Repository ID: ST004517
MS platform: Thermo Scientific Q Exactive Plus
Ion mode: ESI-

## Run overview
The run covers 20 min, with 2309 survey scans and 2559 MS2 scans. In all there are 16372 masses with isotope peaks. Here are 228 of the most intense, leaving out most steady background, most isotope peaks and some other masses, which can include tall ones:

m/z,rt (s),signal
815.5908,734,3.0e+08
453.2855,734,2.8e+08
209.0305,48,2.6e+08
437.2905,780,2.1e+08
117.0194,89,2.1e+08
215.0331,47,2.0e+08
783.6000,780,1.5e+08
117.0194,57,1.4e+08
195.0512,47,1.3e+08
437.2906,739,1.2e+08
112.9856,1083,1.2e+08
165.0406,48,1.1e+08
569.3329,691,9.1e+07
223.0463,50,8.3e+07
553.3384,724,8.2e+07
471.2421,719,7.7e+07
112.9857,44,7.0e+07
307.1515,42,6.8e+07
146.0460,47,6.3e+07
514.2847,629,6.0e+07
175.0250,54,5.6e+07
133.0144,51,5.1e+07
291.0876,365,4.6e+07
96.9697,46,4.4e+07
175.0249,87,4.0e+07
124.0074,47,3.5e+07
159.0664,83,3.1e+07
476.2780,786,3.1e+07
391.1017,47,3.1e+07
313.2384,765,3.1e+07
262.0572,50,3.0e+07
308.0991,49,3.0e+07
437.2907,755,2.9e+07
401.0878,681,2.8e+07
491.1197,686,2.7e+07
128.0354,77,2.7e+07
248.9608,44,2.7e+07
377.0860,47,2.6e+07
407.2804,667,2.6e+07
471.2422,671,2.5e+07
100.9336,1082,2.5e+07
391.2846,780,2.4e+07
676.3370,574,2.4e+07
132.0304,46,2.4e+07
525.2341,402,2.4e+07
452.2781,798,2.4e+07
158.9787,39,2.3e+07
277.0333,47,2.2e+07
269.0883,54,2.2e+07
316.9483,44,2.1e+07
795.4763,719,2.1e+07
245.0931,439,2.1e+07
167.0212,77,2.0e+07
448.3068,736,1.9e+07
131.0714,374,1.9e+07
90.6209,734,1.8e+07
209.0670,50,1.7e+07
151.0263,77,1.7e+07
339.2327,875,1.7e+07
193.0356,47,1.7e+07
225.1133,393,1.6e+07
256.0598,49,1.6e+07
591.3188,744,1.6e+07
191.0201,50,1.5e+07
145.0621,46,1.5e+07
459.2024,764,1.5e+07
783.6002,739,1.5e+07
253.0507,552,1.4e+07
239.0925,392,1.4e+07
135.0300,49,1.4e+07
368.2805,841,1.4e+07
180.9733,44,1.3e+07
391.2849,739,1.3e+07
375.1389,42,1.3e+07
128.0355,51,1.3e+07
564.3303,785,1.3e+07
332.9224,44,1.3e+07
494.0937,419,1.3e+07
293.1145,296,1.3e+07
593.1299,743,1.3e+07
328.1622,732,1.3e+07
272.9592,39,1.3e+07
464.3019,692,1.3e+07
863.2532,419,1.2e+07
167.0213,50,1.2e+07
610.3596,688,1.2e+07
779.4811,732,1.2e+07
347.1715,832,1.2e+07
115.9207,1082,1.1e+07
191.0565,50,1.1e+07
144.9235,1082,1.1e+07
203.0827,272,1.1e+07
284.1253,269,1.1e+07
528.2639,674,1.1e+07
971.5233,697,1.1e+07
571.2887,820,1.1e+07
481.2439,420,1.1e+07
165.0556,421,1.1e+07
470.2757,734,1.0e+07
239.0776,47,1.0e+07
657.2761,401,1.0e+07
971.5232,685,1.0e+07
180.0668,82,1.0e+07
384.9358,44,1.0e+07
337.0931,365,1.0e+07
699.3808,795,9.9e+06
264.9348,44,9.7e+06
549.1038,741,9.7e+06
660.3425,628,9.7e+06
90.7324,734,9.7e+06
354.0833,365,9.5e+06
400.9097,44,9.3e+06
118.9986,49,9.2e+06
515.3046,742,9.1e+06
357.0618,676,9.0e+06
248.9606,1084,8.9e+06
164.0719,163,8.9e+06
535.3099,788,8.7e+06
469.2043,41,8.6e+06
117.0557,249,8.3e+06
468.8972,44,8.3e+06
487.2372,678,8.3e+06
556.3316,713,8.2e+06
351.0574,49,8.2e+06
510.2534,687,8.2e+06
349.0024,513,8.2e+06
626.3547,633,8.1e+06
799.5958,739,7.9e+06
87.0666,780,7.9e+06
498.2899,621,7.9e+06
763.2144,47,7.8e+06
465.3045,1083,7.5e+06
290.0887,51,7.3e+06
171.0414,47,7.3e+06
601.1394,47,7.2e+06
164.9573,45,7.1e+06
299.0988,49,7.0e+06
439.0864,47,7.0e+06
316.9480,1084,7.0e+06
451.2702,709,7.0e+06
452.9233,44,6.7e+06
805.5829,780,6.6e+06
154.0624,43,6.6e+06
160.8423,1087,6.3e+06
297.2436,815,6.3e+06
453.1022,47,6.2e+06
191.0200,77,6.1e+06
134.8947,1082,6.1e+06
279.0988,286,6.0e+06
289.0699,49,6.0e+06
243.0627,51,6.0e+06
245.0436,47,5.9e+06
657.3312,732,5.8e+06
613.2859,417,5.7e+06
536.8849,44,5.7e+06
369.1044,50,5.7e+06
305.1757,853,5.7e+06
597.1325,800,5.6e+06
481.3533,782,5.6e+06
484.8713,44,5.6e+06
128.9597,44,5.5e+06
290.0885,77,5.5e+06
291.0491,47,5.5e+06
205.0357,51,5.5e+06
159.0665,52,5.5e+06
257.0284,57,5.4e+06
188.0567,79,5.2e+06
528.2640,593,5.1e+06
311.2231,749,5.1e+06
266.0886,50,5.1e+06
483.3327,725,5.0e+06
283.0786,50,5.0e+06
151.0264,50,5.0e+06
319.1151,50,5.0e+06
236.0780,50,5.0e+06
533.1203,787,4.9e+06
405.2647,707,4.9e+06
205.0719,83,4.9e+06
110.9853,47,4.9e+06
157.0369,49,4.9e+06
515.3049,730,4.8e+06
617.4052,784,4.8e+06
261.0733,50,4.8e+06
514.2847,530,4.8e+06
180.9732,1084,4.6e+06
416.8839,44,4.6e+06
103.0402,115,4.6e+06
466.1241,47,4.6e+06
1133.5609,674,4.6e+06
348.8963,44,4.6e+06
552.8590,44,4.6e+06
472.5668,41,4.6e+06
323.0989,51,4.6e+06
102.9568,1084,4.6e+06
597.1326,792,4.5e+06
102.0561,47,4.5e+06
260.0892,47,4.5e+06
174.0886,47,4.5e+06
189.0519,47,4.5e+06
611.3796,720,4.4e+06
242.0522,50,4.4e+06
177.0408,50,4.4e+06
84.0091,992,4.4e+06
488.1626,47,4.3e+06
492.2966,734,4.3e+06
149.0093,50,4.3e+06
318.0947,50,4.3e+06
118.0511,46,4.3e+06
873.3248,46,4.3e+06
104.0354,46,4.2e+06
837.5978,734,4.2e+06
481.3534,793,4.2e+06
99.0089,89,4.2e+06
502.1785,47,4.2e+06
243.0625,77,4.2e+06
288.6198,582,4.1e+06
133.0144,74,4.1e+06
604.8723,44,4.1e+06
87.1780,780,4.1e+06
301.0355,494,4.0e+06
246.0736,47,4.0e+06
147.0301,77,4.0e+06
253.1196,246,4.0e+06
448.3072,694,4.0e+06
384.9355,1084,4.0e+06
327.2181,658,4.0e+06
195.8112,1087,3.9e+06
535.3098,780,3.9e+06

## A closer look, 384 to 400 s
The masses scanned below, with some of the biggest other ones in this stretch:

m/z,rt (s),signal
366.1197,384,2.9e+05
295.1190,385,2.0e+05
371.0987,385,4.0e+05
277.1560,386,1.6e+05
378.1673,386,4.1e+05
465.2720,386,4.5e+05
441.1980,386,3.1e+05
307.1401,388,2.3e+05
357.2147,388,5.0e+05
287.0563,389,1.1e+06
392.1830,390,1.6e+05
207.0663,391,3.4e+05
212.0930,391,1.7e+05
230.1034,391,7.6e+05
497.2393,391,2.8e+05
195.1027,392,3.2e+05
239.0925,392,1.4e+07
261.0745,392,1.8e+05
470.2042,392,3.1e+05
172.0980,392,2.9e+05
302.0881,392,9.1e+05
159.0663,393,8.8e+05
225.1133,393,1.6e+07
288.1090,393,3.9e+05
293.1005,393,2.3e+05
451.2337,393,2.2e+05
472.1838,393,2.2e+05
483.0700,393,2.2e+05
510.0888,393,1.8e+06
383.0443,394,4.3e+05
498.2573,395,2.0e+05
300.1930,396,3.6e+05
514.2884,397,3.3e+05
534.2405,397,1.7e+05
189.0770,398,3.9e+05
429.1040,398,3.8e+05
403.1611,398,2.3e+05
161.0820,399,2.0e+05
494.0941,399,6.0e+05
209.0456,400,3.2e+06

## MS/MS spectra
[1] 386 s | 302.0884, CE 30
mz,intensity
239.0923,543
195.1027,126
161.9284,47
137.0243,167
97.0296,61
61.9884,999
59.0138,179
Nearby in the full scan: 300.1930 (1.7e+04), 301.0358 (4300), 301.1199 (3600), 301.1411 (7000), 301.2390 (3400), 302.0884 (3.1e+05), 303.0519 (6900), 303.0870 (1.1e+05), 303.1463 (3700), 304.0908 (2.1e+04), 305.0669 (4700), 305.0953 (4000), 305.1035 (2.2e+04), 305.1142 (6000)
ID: Ion formula probably C12H16NO8-.
Assigned peaks: 59.0138 C2H3O2-; 97.0296 C5H5O2-; 137.0243 C7H5O3-; 195.1027 C11H15O3-

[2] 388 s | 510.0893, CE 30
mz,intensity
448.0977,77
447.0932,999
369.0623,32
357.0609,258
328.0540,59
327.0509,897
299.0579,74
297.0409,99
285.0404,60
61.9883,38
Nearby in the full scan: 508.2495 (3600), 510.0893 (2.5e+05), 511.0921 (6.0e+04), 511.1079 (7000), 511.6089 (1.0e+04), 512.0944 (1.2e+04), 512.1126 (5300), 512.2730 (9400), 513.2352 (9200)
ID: Ion formula probably C21H20NO14-.
Assigned peaks: 285.0404 C15H9O6-; 297.0409 C16H9O6-; 327.0509 C17H11O7-; 357.0609 C18H13O8-

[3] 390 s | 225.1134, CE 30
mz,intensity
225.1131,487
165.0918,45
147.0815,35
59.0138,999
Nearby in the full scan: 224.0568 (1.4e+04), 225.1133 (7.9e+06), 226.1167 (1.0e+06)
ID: Composition C12H17O4-; not identified further.
Assigned peaks: 59.0138 C2H3O2-; 165.0918 C10H13O2- loss of C2H4O2; 225.1131 C12H17O4- (precursor)

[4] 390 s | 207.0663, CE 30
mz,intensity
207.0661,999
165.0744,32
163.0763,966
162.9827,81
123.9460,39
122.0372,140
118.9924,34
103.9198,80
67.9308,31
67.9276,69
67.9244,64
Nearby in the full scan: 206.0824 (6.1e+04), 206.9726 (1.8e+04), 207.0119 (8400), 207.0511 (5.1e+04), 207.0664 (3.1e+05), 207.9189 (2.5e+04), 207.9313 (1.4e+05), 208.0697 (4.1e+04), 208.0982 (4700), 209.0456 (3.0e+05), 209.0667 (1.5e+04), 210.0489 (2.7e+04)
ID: C11H11O4-; most likely C11H12O4 as [M-H]-. No structure assigned. A better scan would help confirm this.
Assigned peaks: 122.0372 C7H6O2-•; 163.0763 C10H11O2- loss of CO2; 207.0661 C11H11O4- (precursor)

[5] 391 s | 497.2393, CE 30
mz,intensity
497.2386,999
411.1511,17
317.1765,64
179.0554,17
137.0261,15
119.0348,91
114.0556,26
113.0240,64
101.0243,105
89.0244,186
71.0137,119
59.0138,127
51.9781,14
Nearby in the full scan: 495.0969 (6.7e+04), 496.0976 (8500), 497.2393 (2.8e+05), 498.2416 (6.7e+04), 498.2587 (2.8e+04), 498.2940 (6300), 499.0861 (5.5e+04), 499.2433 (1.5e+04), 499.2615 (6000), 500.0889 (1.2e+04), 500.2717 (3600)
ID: Composition C25H37O10-; not identified further.
Assigned peaks: 59.0138 C2H3O2-; 71.0137 C3H3O2-; 89.0244 C3H5O3-; 101.0243 C4H5O3-; 113.0240 C5H5O3-; 119.0348 C4H7O4-; 179.0554 C6H11O6-; 317.1765 C19H25O4-; 497.2386 C25H37O10- (precursor)

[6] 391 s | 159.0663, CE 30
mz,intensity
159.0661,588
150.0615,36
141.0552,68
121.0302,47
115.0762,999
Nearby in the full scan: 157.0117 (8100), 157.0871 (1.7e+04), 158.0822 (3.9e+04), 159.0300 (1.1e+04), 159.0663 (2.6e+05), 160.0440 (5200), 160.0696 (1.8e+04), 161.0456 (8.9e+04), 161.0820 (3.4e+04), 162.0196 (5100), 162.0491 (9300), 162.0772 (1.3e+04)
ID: Composition C7H11O4-; not identified further.
Assigned peaks: 115.0762 C6H11O2- loss of CO2; 141.0552 C7H9O3- loss of H2O; 159.0661 C7H11O4- (precursor)

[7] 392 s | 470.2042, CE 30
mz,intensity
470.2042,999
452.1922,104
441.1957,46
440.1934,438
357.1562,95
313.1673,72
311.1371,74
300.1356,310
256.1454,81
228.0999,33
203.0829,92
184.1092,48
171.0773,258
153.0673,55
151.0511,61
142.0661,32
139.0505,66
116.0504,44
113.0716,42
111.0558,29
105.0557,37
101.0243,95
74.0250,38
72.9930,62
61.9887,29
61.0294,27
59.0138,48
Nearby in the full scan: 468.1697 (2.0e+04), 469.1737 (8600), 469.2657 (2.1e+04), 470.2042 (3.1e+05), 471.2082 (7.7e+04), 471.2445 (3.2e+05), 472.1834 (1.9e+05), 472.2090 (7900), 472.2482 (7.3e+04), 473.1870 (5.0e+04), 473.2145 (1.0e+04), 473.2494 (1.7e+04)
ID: Losses from the precursor: H2O to 452.1922, CH2O to 440.1934.

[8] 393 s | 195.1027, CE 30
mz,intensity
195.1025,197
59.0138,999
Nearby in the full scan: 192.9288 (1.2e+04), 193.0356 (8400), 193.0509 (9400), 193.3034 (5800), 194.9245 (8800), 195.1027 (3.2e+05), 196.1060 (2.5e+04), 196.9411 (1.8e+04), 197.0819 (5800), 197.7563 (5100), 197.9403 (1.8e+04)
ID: Comes out with scan 1, whose fragments include this mass, so it may be a piece broken off in the ion source. From this scan alone: C11H15O3-; most likely C11H16O3 as [M-H]-. No structure assigned.
Assigned peaks: 59.0138 C2H3O2-; 195.1025 C11H15O3- (precursor)
Ranked candidates for C11H16O3 [M-H]-: 2-[2-[(Z)-but-2-enyl]-3-oxocyclopentyl]acetic acid, CC=CCC1C(=O)CCC1CC(=O)O: 16%; 3-Oxo-2(R)-(2Z)2-penten-1(R)-yl-cyclopentaneacetic acid, CC=CCC1CC(=O)CC1CC(=O)O: 13%; something else: 71%

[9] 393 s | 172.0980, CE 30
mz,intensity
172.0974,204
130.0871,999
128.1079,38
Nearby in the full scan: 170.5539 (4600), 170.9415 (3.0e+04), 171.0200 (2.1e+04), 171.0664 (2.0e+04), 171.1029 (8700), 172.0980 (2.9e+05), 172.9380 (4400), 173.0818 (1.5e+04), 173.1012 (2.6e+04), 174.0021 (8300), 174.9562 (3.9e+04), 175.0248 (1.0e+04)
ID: Tentatively N-acetyl-l-leucine, CC(=O)NC(CC(C)C)C(=O)O or a related isomer (C8H15NO3, [M-H]-). Likely class: Carboxylic acids and derivatives.
Assigned peaks: 130.0871 C6H12NO2- loss of C2H2O; 172.0974 C8H14NO3- (precursor)

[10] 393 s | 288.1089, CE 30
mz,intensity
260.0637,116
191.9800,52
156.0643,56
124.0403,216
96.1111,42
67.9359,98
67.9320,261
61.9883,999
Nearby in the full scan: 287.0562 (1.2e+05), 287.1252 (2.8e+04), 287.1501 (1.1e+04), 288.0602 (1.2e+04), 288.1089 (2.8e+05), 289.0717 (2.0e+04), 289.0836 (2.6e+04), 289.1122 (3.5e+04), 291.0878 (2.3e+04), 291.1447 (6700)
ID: Appears at about the same time as scan 3, and the two masses fit one molecule, C12H18O4, as [M-H]- there and [M+NO3]- here. The ion is then C12H18NO7-.
Assigned peaks: 124.0403 C6H6NO2-

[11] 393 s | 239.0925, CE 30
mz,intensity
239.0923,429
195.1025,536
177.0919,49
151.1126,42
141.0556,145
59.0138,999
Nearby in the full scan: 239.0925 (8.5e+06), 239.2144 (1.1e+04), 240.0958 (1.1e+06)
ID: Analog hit: 12-hydroxyjasmonic acid | O=C(O)CC1CCC(=O)C1CC=CCCO | [M-H]- | delta +13.9793 | +O -H2. Likely C12H16O5, observed as [M-H]-. Treat the relationship as a lead only.
Assigned peaks: 59.0138 C2H3O2-; 151.1126 C10H15O- loss of C2O4; 177.0919 C11H13O2- loss of CH2O3; 195.1025 C11H15O3- loss of CO2; 239.0923 C12H15O5- (precursor)

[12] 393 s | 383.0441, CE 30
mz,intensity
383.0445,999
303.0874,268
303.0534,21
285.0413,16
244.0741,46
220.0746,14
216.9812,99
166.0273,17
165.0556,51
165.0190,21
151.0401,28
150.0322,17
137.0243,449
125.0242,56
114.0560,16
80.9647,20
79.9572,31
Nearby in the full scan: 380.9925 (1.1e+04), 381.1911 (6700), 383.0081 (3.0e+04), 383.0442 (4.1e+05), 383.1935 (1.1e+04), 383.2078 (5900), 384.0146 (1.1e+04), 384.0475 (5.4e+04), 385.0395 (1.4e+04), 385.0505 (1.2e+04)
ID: Tentatively 3'-Methylepicatechin-4'-sulfate, COc1cc(C2Oc3cc(O)cc(O)c3CC2O)ccc1OS(=O)(=O)O or a related isomer (C16H16O9S, [M-H]-).
Assigned peaks: 80.9647 HO3S-; 125.0242 C6H5O3-; 137.0243 C7H5O3-; 151.0401 C8H7O3-; 165.0190 C8H5O4-; 165.0556 C9H9O3-; 216.9812 C7H5O6S-; 244.0741 C14H12O4-•; 303.0874 C16H15O6- loss of SO3; 383.0445 C16H15O9S- (precursor)

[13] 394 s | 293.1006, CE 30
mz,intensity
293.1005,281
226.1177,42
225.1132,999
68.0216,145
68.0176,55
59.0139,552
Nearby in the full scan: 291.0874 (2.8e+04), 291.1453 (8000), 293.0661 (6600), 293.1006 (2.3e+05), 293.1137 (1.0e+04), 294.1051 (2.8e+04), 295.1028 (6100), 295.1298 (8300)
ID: C13H18NaO6-; most likely C12H18O4 as [M-H+HCOONa]-. No structure assigned. This ion alone may not settle the call.
Assigned peaks: 59.0139 C2H3O2-; 225.1132 C12H17O4- loss of CHNaO2; 293.1005 C13H18NaO6- (precursor)

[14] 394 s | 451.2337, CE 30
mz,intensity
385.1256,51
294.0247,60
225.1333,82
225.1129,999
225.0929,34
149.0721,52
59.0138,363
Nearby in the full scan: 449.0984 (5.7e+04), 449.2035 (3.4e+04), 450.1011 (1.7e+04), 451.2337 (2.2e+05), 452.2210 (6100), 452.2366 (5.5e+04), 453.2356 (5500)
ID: Comes out with scan 3, and the two masses fit one molecule, C12H18O4, as [M-H]- there and [2M-H]- here. The ion is then C24H35O8-.
Assigned peaks: 59.0138 C2H3O2-; 225.1129 C12H17O4-; 225.1333 C9H21O6-

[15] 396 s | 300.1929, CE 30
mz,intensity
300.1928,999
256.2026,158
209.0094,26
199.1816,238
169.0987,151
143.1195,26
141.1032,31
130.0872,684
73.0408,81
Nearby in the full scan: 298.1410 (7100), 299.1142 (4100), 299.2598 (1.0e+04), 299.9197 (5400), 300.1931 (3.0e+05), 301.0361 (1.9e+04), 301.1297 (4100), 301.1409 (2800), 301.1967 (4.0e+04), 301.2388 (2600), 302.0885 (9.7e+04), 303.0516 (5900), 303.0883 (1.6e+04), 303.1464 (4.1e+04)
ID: Composition C14H26N3O4-; not identified further.
Assigned peaks: 73.0408 C2H5N2O-; 130.0872 C6H12NO2-; 141.1032 C7H13N2O-; 169.0987 C8H13N2O2-; 199.1816 C11H23N2O-; 256.2026 C13H26N3O2- loss of CO2; 300.1928 C14H26N3O4- (precursor)

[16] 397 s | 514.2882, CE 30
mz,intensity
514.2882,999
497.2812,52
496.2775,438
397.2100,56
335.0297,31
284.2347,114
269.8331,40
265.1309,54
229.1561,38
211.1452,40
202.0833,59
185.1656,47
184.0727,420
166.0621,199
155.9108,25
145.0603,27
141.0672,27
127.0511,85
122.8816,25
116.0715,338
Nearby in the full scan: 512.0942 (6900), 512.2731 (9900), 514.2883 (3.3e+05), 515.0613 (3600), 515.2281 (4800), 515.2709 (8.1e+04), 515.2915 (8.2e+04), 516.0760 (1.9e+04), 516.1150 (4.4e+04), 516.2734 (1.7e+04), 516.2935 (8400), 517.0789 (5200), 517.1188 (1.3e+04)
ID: Losses from the precursor: H2O to 496.2775.

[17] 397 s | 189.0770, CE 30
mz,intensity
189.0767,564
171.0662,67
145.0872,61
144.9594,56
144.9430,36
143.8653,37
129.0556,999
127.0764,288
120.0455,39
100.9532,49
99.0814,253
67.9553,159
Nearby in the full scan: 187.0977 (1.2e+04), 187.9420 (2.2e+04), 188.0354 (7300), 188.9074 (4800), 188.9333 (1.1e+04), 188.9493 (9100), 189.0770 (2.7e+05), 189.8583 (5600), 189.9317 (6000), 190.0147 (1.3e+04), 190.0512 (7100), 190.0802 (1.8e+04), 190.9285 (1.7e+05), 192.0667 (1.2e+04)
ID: Composition C8H13O5-; not identified further.
Assigned peaks: 99.0814 C6H11O- loss of C2H2O4; 127.0764 C7H11O2- loss of CH2O3; 129.0556 C6H9O3- loss of C2H4O2; 145.0872 C7H13O3- loss of CO2; 171.0662 C8H11O4- loss of H2O; 189.0767 C8H13O5- (precursor)

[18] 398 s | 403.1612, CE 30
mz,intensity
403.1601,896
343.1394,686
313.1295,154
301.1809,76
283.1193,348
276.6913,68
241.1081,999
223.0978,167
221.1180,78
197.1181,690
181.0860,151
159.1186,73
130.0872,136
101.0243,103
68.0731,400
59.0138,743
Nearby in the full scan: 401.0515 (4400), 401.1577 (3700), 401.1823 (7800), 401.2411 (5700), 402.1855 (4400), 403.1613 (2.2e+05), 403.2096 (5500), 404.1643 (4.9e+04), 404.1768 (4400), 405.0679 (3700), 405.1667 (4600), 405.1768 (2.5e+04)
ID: Composition C18H27O10-; not identified further.
Assigned peaks: 59.0138 C2H3O2-; 101.0243 C4H5O3-; 159.1186 C12H15-; 181.0860 C10H13O3-; 197.1181 C11H17O3-; 221.1180 C13H17O3-; 223.0978 C12H15O4-; 241.1081 C12H17O5-; 283.1193 C14H19O6-; 313.1295 C15H21O7- loss of C3H6O3; 343.1394 C16H23O8- loss of C2H4O2; 403.1601 C18H27O10- (precursor)

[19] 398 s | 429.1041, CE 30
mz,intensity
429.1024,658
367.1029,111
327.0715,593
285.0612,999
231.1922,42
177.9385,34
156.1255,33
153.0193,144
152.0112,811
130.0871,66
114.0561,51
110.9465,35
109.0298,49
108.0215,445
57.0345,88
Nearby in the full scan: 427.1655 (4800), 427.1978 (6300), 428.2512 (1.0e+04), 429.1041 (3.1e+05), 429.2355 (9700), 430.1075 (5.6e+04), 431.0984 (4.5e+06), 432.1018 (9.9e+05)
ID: C18H21O12-; most likely C18H22O12 as [M-H]-. No structure assigned.
Assigned peaks: 57.0345 C3H5O-; 108.0215 C6H4O2-•; 109.0298 C6H5O2-; 152.0112 C7H4O4-•; 153.0193 C7H5O4-; 285.0612 C12H13O8-; 327.0715 C14H15O9-; 367.1029 C17H19O9- loss of CH2O3; 429.1024 C18H21O12- (precursor)

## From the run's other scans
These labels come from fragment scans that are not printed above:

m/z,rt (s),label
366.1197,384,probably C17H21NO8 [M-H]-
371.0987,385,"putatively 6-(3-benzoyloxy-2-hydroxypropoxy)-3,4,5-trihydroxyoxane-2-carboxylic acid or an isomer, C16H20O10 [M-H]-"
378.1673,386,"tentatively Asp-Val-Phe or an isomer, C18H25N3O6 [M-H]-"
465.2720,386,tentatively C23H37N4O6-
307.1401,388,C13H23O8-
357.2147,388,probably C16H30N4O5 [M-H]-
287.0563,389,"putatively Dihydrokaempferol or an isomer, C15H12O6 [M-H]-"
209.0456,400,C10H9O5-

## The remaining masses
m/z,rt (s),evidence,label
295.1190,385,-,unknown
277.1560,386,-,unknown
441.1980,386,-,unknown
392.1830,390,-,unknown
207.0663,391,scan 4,probably C11H12O4 [M-H]-
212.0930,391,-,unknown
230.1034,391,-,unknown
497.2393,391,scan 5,C25H37O10-
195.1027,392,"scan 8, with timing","C11H15O3-, probably an in-source fragment of the molecule that gives 239.0925 (C12H16O5)"
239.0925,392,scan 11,probably C12H16O5 [M-H]-
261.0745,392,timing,probably [M+Na-2H]- of the molecule that gives 239.0925 (C12H16O5)
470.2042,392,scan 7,unknown
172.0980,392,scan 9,"tentatively N-acetyl-l-leucine or an isomer, C8H15NO3 [M-H]-"
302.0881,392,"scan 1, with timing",probably [M+NO3]- of the molecule that gives 239.0925 (C12H16O5)
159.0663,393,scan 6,C7H11O4-
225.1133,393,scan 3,"C12H17O4-, which with 288.1090 and 451.2337 fits [M-H]- of C12H18O4"
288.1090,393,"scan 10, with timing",probably [M+NO3]- of the molecule that gives 225.1133 (C12H18O4)
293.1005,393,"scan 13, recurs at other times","probably C12H18O4 [M-H+HCOONa]- (perhaps background, or a peak's tail)"
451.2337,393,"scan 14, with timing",probably [2M-H]- of the molecule that gives 225.1133 (C12H18O4)
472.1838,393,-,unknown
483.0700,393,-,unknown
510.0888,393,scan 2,tentatively C21H20NO14-
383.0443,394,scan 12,"tentatively 3'-Methylepicatechin-4'-sulfate or an isomer, C16H16O9S [M-H]-"
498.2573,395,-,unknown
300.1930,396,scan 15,C14H26N3O4-
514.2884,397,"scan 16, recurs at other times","unknown (perhaps background, or a peak's tail)"
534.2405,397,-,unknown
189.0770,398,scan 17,C8H13O5-
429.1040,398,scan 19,probably C18H22O12 [M-H]-
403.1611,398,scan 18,C18H27O10-
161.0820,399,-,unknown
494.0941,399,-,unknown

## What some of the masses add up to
- At 392 s, 4 masses probably come from one molecule, C12H16O5: 239.0925 [M-H]-, 302.0881 [M+NO3]-, 261.0745 [M+Na-2H]- and 195.1027 fragment.
- At 393 s, 3 masses probably come from one molecule, C12H18O4: 225.1133 [M-H]-, 288.1090 [M+NO3]- and 451.2337 [2M-H]-.